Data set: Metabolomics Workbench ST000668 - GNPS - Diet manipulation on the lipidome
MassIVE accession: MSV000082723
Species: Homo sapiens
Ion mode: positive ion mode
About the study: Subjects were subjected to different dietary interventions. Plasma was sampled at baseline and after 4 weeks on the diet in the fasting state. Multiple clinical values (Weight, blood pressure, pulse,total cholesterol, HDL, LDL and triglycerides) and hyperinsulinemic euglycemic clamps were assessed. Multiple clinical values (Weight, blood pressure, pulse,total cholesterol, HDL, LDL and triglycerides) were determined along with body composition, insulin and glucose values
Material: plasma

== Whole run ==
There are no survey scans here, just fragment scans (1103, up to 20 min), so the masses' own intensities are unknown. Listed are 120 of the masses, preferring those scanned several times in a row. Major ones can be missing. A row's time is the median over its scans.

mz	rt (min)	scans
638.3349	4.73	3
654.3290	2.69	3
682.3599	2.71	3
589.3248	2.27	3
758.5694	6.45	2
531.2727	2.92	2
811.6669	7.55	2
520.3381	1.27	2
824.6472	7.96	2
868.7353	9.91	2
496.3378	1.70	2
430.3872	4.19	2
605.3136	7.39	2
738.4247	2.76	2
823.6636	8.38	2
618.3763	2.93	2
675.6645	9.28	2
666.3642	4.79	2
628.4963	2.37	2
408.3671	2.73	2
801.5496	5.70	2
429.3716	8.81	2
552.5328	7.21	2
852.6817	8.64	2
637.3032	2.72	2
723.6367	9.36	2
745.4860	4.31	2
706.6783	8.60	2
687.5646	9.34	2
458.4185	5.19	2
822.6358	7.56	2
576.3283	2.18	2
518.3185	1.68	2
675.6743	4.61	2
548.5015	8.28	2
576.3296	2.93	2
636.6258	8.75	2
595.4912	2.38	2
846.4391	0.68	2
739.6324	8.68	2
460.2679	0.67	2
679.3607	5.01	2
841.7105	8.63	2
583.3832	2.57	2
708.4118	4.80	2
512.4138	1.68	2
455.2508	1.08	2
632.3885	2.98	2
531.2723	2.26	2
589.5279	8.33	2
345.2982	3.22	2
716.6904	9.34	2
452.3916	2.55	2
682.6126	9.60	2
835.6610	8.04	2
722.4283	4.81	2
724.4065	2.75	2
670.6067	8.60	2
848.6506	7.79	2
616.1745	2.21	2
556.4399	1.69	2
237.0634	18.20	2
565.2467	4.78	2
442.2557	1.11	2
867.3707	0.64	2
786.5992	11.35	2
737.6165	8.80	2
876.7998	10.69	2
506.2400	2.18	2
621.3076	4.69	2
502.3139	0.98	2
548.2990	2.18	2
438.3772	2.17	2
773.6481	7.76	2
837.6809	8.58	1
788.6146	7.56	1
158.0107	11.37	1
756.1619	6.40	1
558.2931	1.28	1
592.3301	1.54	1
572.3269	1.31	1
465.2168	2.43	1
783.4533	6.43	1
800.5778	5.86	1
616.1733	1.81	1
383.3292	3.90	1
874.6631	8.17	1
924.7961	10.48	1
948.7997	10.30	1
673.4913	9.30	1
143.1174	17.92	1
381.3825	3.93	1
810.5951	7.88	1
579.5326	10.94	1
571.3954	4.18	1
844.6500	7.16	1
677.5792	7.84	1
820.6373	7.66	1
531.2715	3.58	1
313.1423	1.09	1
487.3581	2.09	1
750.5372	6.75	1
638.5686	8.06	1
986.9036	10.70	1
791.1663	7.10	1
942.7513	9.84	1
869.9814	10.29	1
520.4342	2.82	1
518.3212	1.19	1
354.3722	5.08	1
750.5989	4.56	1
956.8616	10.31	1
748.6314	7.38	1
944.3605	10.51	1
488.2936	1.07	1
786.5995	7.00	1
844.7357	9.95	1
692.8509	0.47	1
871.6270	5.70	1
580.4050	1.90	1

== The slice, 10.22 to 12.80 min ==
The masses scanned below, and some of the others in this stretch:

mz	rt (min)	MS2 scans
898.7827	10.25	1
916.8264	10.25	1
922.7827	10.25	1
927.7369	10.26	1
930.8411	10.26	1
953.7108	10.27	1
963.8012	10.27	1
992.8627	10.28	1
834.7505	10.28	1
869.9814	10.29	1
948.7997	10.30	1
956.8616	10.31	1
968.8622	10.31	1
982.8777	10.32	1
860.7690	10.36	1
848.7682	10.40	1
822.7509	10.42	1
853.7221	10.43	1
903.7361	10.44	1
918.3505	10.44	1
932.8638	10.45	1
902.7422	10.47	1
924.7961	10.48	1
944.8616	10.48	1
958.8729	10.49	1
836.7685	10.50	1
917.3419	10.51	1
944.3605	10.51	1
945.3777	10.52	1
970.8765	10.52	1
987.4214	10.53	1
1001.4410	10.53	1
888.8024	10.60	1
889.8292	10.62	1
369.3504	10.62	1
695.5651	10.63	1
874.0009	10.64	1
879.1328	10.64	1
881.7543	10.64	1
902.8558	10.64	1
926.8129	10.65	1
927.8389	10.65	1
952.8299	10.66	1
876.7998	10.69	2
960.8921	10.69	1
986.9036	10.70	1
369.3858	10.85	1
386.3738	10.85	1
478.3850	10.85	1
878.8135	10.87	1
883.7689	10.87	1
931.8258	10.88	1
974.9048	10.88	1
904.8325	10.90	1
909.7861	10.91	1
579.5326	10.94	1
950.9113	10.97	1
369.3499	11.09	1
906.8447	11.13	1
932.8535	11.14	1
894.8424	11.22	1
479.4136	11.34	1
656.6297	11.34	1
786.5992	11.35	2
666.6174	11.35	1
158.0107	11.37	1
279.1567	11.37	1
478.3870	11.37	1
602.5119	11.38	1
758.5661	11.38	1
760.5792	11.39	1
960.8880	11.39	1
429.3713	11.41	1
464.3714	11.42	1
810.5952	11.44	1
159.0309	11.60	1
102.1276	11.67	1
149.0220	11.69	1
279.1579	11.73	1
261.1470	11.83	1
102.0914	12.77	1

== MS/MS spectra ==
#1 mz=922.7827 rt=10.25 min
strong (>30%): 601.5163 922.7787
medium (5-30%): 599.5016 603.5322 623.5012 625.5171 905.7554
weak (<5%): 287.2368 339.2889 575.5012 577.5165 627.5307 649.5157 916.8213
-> triacylglycerol; TG 56:7; C59H100O6; [M+NH4]+. Sum composition; the individual chains are not resolved.
Annotated peaks:
- 287.2368 C20H31O+
- 339.2889 C21H39O3+
- 575.5012 C37H67O4+
- 577.5165 C37H69O4+
- 599.5016 C39H67O4+
- 601.5163 C39H69O4+
- 603.5322 C39H71O4+
- 623.5012 C41H67O4+
- 625.5171 C41H69O4+
- 627.5307 C41H71O4+
- 649.5157 C43H69O4+
- 905.7554 C59H101O6+ (loss of NH3)
- 922.7787 C59H104NO6+ precursor

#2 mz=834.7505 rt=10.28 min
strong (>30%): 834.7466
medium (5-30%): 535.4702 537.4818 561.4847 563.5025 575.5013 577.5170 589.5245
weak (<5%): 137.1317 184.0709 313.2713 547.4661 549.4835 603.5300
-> Formula only (level 4): ion C52H100NO6+; adduct uncertain.
Annotated peaks:
- 137.1317 C10H17+
- 313.2713 C19H37O3+
- 535.4702 C34H63O4+
- 561.4847 C36H65O4+
- 563.5025 C36H67O4+
- 575.5013 C37H67O4+
- 577.5170 C37H69O4+
- 603.5300 C39H71O4+
- 834.7466 C52H100NO6+ precursor

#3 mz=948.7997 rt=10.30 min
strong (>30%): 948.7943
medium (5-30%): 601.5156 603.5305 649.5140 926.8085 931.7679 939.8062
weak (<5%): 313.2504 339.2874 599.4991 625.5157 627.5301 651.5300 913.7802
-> triacylglycerol; TG 58:8; C61H102O6; [M+NH4]+.
Annotated peaks:
- 313.2504 C22H33O+
- 339.2874 C21H39O3+
- 599.4991 C39H67O4+
- 601.5156 C39H69O4+
- 603.5305 C39H71O4+
- 625.5157 C41H69O4+
- 627.5301 C41H71O4+
- 649.5140 C43H69O4+
- 651.5300 C43H71O4+
- 931.7679 C61H103O6+ (loss of NH3)
- 948.7943 C61H106NO6+ precursor

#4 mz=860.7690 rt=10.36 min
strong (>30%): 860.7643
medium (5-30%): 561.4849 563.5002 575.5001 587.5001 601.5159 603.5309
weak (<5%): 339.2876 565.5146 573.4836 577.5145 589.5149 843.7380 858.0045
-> Lipid: TG 51:3 (C54H98O6, [M+NH4]+).
Annotated peaks:
- 339.2876 C21H39O3+
- 561.4849 C36H65O4+
- 563.5002 C36H67O4+
- 573.4836 C37H65O4+
- 575.5001 C37H67O4+
- 587.5001 C38H67O4+
- 589.5149 C38H69O4+
- 601.5159 C39H69O4+
- 603.5309 C39H71O4+
- 843.7380 C54H99O6+ (loss of NH3)
- 860.7643 C54H102NO6+ precursor

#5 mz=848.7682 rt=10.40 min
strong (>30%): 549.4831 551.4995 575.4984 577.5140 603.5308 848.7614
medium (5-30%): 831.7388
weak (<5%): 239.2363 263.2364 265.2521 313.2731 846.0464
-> Lipid: TG 50:2 (C53H98O6, [M+NH4]+).
Annotated peaks:
- 551.4995 C35H67O4+
- 603.5308 C39H71O4+
- 831.7388 C53H99O6+ (loss of NH3)
- 848.7614 C53H102NO6+ precursor

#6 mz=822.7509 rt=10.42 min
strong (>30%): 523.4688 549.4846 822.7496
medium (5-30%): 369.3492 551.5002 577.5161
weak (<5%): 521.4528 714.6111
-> [M+NH4]+ of TG 48:1, C51H96O6 (rule-based lipid annotation).
Annotated peaks:
- 369.3492 C27H45+
- 523.4688 C33H63O4+
- 549.4846 C35H65O4+
- 551.5002 C35H67O4+
- 577.5161 C37H69O4+
- 822.7496 C51H100NO6+ precursor

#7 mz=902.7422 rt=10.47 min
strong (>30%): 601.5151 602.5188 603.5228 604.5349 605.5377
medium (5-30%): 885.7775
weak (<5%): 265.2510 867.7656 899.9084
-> Ion formula probably C53H101NNaO8+. This ion alone may not settle the call. Estimated probability 0.85.

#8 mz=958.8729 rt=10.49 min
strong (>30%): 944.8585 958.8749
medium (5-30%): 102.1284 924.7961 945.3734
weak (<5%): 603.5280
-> Ion formula probably C61H116NO6+. Estimated probability 0.62.
Annotated peaks:
- 944.8585 C60H114NO6+ (loss of CH2)
- 958.8749 C61H116NO6+ precursor

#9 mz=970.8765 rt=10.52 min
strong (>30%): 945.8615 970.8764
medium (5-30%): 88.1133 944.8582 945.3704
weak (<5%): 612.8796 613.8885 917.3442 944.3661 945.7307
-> Ion formula probably C62H116NO6+. A better scan would help confirm this.

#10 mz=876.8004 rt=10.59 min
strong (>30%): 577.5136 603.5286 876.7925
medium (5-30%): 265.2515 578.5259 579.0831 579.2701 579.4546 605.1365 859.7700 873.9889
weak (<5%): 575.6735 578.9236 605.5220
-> Level 3: TG 52:2 | C55H102O6 | [M+NH4]+. Only the total of carbons and double bonds is known.
Annotated peaks:
- 265.2515 C18H33O+
- 859.7700 C55H103O6+ (loss of NH3)
- 876.7925 C55H106NO6+ precursor

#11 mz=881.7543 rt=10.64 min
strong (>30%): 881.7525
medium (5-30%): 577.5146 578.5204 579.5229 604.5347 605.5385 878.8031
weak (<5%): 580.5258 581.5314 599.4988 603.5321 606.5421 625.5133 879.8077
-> Elutes with scan 10, and the two masses fit one molecule, C55H102O6, as [M+NH4]+ there and [M+Na]+ here. So this ion is probably C55H102NaO6+.

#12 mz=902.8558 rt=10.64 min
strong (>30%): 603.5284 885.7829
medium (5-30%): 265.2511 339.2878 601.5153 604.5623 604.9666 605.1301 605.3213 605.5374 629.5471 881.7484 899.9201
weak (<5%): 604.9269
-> Ion formula probably C58H112NO5+. This ion alone may not settle the call. Some main peaks are unassigned, so the spectrum may be mixed.

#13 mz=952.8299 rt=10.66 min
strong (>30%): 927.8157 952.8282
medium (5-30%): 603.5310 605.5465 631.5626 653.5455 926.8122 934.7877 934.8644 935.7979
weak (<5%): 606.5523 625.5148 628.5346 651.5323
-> Ion formula C61H110NO6+; adduct and structure open.

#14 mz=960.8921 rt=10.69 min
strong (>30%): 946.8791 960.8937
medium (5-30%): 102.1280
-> Ion formula probably C61H118NO6+. Estimated probability 0.80.
Annotated peaks:
- 946.8791 C60H116NO6+ (loss of CH2)
- 960.8937 C61H118NO6+ precursor

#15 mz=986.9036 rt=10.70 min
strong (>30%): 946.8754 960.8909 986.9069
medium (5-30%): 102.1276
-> Ion formula probably C63H120NO6+. A better scan would help confirm this. Estimated probability 0.89.
Annotated peaks:
- 946.8754 C60H116NO6+ (loss of C3H4)
- 960.8909 C61H118NO6+ (loss of C2H2)
- 986.9069 C63H120NO6+ precursor

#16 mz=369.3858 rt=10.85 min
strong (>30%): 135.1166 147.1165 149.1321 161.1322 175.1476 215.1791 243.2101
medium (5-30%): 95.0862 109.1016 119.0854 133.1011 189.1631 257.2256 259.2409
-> By mass alone: 161.1322 C12H17+, 149.1321 C11H17+, 147.1165 C11H15+, 135.1166 C10H15+, 133.1011 C10H13+, 119.0854 C9H11+, 109.1016 C8H13+, 95.0862 C7H11+. No formula scored well. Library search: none.

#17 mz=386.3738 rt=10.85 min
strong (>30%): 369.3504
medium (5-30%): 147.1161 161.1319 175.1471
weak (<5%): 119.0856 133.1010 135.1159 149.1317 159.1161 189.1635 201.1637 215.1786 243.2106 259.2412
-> Ion formula C27H48N+; adduct and structure open. Estimated probability 1.00.
Annotated peaks:
- 133.1010 C10H13+
- 135.1159 C10H15+
- 147.1161 C11H15+
- 161.1319 C12H17+
- 175.1471 C13H19+
- 369.3504 C27H45+ (loss of NH3)

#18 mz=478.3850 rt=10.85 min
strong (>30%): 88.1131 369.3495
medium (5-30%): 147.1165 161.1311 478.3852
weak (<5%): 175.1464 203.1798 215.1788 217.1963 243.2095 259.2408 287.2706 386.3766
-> Ion formula probably C29H52NO4+.

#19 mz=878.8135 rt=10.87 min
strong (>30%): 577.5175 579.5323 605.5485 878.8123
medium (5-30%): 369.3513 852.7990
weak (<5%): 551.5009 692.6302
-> Level 3: TG 52:1 | C55H104O6 | [M+NH4]+. Only the total of carbons and double bonds is known.
Annotated peaks:
- 369.3513 C27H45+
- 551.5009 C35H67O4+
- 577.5175 C37H69O4+
- 579.5323 C37H71O4+
- 605.5485 C39H73O4+
- 852.7990 C53H106NO6+ (loss of C2H2)
- 878.8123 C55H108NO6+ precursor

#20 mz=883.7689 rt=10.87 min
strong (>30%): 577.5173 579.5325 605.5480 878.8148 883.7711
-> Elutes with scan 19, and together they fit one molecule, C55H104O6, as [M+NH4]+ there and [M+Na]+ here. So this ion is probably C55H104NaO6+.

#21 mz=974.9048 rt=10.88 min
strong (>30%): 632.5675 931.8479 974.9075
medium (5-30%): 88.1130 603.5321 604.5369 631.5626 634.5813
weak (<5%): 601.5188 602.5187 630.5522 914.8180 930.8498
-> Ion formula probably C62H120NO6+.

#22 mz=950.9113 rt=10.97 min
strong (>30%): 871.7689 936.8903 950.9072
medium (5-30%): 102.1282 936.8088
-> Ion formula probably C60H120NO6+. A better scan would help confirm this. Estimated probability 0.75.
Annotated peaks:
- 936.8903 C59H118NO6+ (loss of CH2)
- 950.9072 C60H120NO6+ precursor

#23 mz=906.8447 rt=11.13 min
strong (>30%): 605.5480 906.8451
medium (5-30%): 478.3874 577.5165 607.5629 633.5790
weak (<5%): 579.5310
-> Ion formula C57H112NO6+; adduct and structure open. Estimated probability 1.00. Class: Glycerolipids.
Annotated peaks:
- 478.3874 C29H52NO4+
- 577.5165 C37H69O4+
- 605.5480 C39H73O4+
- 607.5629 C39H75O4+
- 633.5790 C41H77O4+
- 906.8451 C57H112NO6+ precursor

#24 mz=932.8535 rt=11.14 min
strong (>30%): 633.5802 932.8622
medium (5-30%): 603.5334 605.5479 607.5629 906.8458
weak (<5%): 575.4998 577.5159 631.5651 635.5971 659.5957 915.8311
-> Ion formula C59H114NO6+; adduct and structure open. Estimated probability 0.97. Class: Glycerolipids.
Annotated peaks:
- 577.5159 C37H69O4+
- 603.5334 C39H71O4+
- 605.5479 C39H73O4+
- 607.5629 C39H75O4+
- 631.5651 C41H75O4+
- 633.5802 C41H77O4+
- 635.5971 C41H79O4+
- 659.5957 C43H79O4+
- 906.8458 C57H112NO6+ (loss of C2H2)
- 932.8622 C59H114NO6+ precursor

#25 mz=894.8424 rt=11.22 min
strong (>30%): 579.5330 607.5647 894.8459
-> Likely formula C56H108O6 ([M+NH4]+, ion C56H112NO6+). Estimated probability 0.99.
Annotated peaks:
- 579.5330 C37H71O4+
- 607.5647 C39H75O4+
- 894.8459 C56H112NO6+ precursor

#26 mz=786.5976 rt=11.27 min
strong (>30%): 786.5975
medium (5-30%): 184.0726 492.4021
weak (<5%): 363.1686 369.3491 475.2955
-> PC 36:2, C44H84NO8P, [M+H]+; phosphatidylcholine by its class-specific fragments.
Annotated peaks:
- 184.0726 C5H15NO4P+
- 369.3491 C27H45+
- 492.4021 C30H54NO4+
- 786.5975 C44H85NO8P+ precursor

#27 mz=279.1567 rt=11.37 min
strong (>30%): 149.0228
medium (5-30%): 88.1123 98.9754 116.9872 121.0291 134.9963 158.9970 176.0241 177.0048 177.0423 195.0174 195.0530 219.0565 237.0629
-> [M+H]+ of C16H22O4; a weak lead is Dibutyl phthalate, CCCCOC(=O)c1ccccc1C(=O)OCCCC or something close to it. Some main peaks are unassigned, so the spectrum may be mixed.

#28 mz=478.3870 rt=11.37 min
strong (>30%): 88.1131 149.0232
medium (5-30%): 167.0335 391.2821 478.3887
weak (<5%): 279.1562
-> Ion formula probably C29H52NO4+.

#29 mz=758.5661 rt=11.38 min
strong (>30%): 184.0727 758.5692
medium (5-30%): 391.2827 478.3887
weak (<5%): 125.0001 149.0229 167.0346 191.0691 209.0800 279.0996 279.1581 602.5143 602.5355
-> PC 34:2, C42H80NO8P, [M+H]+; phosphatidylcholine by its class-specific fragments. Only the total of carbons and double bonds is known.
Annotated peaks:
- 149.0229 C8H5O3+
- 184.0727 C5H15NO4P+
- 279.1581 C16H23O4+
- 391.2827 C24H39O4+
- 478.3887 C29H52NO4+
- 602.5143 C38H68NO4+
- 758.5692 C42H81NO8P+ precursor

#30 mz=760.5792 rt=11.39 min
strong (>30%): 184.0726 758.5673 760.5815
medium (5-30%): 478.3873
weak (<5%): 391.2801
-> Ion formula probably C42H83NO8P+.

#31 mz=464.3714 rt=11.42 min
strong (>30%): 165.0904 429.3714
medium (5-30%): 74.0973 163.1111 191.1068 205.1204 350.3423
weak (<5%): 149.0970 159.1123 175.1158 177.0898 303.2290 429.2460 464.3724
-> Ion formula probably C28H50NO4+. A better scan would help confirm this. Some main peaks are unassigned, so the spectrum may be mixed.

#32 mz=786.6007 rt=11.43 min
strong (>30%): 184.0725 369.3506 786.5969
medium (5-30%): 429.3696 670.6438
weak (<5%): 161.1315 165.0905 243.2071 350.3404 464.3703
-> phosphatidylcholine; PC 36:2; C44H84NO8P; [M+H]+.
Annotated peaks:
- 184.0725 C5H15NO4P+
- 350.3404 C23H44NO+
- 369.3506 C27H45+
- 429.3696 C29H49O2+
- 786.5969 C44H85NO8P+ precursor

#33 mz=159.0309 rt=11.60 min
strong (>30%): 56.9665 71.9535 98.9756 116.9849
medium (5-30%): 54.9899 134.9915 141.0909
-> Likely inorganic or metal-containing ion. Estimated probability 0.80.

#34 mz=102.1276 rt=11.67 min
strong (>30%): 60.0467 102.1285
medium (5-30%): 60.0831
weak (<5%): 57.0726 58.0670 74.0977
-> Ion formula probably C6H16N+.

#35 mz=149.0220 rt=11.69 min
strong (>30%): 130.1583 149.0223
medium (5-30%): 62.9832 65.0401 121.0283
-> Ion formula C8H5O3+; adduct and structure open. A better scan would help confirm this. Some main peaks are unassigned, so the spectrum may be mixed.

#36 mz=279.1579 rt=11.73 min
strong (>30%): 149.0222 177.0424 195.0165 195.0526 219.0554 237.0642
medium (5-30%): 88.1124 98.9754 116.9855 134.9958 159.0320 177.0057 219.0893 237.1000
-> Likely formula C16H22O4 ([M+H]+, ion C16H23O4+). Some main peaks are unassigned, so the spectrum may be mixed.

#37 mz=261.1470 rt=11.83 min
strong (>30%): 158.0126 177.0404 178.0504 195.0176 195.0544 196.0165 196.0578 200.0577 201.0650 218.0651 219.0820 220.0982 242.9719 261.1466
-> Ion formula probably C16H21O3+. This ion alone may not settle the call.

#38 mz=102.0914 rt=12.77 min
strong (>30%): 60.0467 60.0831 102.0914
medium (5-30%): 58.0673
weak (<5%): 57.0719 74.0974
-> Ion formula probably C5H12NO+.

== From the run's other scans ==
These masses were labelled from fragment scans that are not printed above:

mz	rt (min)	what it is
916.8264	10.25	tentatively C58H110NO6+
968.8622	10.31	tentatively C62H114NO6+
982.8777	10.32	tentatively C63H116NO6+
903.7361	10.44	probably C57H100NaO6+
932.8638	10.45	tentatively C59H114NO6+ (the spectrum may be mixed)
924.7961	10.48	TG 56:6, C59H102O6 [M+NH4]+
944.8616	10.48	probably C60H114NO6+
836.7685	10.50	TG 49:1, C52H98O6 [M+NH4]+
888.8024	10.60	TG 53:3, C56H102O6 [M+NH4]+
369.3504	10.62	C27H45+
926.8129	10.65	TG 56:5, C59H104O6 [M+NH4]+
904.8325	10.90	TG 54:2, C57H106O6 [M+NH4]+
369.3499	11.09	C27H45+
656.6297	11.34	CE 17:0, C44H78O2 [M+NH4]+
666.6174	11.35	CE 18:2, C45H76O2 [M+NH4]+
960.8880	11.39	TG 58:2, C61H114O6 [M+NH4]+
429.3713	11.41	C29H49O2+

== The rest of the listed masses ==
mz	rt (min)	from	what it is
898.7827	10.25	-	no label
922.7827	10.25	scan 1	TG 56:7, C59H100O6 [M+NH4]+
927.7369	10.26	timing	probably [M+Na]+ of the molecule that gives 922.7827 (TG 56:7)
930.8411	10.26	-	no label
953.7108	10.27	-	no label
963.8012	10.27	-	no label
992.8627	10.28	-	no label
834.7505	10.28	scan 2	C52H100NO6+
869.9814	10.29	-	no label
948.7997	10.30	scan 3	TG 58:8, C61H102O6 [M+NH4]+
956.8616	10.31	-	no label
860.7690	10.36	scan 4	TG 51:3, C54H98O6 [M+NH4]+
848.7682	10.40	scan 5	TG 50:2, C53H98O6 [M+NH4]+
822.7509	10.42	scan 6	TG 48:1, C51H96O6 [M+NH4]+
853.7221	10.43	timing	probably [M+Na]+ of the molecule that gives 848.7682 (TG 50:2)
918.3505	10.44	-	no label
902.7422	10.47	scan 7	tentatively C53H101NNaO8+
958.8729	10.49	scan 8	tentatively C61H116NO6+
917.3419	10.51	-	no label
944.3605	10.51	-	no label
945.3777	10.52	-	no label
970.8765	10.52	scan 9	tentatively C62H116NO6+
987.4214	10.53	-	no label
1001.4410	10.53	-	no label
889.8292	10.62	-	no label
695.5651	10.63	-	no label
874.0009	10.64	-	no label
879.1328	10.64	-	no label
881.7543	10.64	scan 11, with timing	probably [M+Na]+ of the molecule that gives 876.7998 (TG 52:2)
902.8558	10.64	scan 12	tentatively C58H112NO5+ (the spectrum may be mixed)
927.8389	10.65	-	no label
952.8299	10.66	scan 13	probably C61H110NO6+
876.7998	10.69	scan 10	TG 52:2, C55H102O6 [M+NH4]+
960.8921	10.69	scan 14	tentatively C61H118NO6+
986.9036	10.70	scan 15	tentatively C63H120NO6+
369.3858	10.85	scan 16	no label
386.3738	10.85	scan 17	C27H48N+
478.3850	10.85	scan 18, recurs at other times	tentatively C29H52NO4+ (perhaps background, or a peak's tail)
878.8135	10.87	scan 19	TG 52:1, C55H104O6 [M+NH4]+
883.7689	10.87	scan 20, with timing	probably [M+Na]+ of the molecule that gives 878.8135 (TG 52:1)
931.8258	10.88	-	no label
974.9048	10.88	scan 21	tentatively C62H120NO6+
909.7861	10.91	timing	probably [M+Na]+ of the molecule that gives 904.8325 (TG 54:2)
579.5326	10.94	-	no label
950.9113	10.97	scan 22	tentatively C60H120NO6+
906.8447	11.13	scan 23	C57H112NO6+
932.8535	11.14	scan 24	C59H114NO6+
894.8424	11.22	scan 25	probably C56H108O6 [M+NH4]+
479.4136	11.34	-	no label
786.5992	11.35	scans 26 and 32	PC 36:2, C44H84NO8P [M+H]+
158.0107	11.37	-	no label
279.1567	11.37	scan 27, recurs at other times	tentatively Dibutyl phthalate or an isomer, C16H22O4 [M+H]+ (the spectrum may be mixed), usually a lab contaminant (perhaps background, or a peak's tail)
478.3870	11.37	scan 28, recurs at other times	tentatively C29H52NO4+ (perhaps background, or a peak's tail)
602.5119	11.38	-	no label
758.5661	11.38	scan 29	PC 34:2, C42H80NO8P [M+H]+
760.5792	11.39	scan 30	tentatively C42H83NO8P+
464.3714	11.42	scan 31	tentatively C28H50NO4+ (the spectrum may be mixed)
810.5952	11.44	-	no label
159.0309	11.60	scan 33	probably an inorganic or metal-containing ion
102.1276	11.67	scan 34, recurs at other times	tentatively C6H16N+ (perhaps background, or a peak's tail)
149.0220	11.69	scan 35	probably C8H5O3+ (the spectrum may be mixed)
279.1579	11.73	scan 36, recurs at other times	probably C16H22O4 [M+H]+ (the spectrum may be mixed) (perhaps background, or a peak's tail)
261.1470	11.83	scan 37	tentatively C16H21O3+
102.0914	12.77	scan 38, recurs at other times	tentatively C5H12NO+ (perhaps background, or a peak's tail)

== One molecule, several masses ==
- At 10.25 min, 2 masses probably come from one molecule, TG 56:7 (C59H100O6): 922.7827 [M+NH4]+ and 927.7369 [M+Na]+.
- At 10.40 min, 2 masses probably come from one molecule, TG 50:2 (C53H98O6): 848.7682 [M+NH4]+ and 853.7221 [M+Na]+.
- At 10.69 min, 2 masses probably come from one molecule, TG 52:2 (C55H102O6): 876.7998 [M+NH4]+ and 881.7543 [M+Na]+.
- At 10.87 min, 2 masses probably come from one molecule, TG 52:1 (C55H104O6): 878.8135 [M+NH4]+ and 883.7689 [M+Na]+.
- At 10.90 min, 2 masses probably come from one molecule, TG 54:2 (C57H106O6): 904.8325 [M+NH4]+ and 909.7861 [M+Na]+.